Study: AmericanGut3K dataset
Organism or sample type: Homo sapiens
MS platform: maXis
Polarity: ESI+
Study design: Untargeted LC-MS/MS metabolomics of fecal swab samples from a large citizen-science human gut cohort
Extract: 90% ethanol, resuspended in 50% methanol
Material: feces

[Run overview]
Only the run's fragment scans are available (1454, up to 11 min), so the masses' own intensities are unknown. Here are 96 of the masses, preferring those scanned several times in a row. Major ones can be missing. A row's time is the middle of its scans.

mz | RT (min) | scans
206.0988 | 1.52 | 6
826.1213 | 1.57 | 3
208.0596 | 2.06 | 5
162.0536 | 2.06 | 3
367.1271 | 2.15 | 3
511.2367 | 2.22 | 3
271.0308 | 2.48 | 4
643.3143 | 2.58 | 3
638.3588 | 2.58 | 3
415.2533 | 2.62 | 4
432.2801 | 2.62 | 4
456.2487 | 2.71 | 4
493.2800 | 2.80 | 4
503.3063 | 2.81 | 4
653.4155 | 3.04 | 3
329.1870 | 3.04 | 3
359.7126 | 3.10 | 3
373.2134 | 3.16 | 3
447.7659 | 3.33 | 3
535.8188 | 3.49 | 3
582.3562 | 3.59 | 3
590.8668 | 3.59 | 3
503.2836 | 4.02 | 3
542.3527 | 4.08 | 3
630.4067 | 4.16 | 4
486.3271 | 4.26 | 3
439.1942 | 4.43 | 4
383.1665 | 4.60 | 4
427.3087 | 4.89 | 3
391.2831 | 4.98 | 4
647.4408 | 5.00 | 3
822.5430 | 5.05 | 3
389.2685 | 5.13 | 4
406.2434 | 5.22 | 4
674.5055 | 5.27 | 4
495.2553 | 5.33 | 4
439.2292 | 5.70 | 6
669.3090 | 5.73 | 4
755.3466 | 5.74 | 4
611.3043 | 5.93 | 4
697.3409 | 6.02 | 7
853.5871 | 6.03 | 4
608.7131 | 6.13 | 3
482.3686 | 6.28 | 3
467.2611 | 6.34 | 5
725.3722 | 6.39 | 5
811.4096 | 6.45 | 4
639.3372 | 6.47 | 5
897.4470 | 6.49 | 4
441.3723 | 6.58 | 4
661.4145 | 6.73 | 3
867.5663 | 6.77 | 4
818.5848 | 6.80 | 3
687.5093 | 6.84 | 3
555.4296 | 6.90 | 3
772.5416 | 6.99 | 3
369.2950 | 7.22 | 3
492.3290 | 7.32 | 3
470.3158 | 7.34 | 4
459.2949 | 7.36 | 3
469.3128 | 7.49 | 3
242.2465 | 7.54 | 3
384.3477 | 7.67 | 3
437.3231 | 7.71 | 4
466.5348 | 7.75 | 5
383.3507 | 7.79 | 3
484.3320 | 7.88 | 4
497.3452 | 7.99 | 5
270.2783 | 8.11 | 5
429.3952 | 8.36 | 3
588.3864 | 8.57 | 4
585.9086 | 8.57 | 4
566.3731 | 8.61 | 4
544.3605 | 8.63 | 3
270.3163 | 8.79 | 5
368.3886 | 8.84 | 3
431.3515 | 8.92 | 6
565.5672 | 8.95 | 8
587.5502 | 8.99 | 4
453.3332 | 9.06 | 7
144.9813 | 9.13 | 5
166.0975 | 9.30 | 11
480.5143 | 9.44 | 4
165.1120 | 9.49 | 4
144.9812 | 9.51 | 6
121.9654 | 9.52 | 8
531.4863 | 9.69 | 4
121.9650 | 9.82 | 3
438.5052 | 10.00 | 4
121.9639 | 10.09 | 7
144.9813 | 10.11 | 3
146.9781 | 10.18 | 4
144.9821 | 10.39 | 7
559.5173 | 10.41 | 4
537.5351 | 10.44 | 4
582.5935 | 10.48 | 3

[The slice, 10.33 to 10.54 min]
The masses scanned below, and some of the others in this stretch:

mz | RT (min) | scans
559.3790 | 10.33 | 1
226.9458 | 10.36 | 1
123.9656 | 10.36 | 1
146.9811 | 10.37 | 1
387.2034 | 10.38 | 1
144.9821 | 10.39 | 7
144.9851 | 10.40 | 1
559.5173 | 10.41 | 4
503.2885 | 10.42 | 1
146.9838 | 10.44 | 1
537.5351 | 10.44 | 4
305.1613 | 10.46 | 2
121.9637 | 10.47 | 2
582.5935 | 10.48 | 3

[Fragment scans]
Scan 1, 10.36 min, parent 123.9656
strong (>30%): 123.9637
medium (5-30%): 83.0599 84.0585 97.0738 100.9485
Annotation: Likely inorganic or metal-containing ion. A better scan would help confirm this. Confidence 0.68.

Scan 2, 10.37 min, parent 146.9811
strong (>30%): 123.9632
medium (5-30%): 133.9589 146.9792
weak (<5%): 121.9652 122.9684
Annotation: Likely inorganic or metal-containing ion. Confidence 0.80.

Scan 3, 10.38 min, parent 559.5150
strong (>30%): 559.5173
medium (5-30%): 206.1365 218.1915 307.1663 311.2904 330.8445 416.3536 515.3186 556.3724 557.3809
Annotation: Tentative composition C34H68N2NaO2+. Another ion of the same compound would help confirm this.

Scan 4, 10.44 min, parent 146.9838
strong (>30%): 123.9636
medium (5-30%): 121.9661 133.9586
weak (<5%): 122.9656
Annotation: Likely inorganic or metal-containing ion. Confidence 0.80.

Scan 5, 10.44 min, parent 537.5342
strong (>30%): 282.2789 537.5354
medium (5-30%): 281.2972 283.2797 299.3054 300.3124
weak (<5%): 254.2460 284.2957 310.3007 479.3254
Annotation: C34H69N2O2+; most likely C34H68N2O2 as [M+H]+. No structure assigned. A better scan would help confirm this. Confidence 0.93.
Ranked candidates for C34H68N2O2 [M+H]+: N-[2-(hexadecanoylamino)ethyl]hexadecanamide, CCCCCCCCCCCCCCCC(=O)NCCNC(=O)CCCCCCCCCCCCCCC 0.45; other 0.55
Peak assignments: m/z 537.5354 C34H69N2O2+ (precursor); m/z 299.3054 C18H39N2O+; m/z 282.2789 C18H36NO+; m/z 254.2460 C16H32NO+

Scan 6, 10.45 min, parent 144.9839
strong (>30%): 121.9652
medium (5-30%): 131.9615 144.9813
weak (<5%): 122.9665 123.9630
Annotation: Likely inorganic or metal-containing ion. Confidence 0.80.

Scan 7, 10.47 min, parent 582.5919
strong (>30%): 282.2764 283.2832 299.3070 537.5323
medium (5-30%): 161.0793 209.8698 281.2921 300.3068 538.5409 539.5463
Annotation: Tentative composition C36H76N3O2+. A better scan would help confirm this.

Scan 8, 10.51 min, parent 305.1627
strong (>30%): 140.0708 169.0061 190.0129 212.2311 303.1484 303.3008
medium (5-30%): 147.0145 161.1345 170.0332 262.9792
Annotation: Small ions: 140.0708 C7H10NO2+.

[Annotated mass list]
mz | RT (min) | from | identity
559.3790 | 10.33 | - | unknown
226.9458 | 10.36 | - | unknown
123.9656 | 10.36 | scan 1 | probably an inorganic or metal-containing ion
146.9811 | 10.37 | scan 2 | probably an inorganic or metal-containing ion
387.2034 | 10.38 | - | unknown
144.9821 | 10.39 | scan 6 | probably an inorganic or metal-containing ion
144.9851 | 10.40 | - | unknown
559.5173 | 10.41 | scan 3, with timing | probably [M+Na]+ of the molecule that gives 537.5351 (C34H68N2O2)
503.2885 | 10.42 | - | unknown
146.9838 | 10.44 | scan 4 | probably an inorganic or metal-containing ion
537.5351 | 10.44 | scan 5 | probably C34H68N2O2 [M+H]+
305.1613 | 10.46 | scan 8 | unknown
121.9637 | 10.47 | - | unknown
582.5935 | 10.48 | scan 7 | tentatively C36H76N3O2+

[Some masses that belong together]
- At 10.44 min, 2 masses probably come from one molecule, C34H68N2O2: 537.5351 [M+H]+ and 559.5173 [M+Na]+.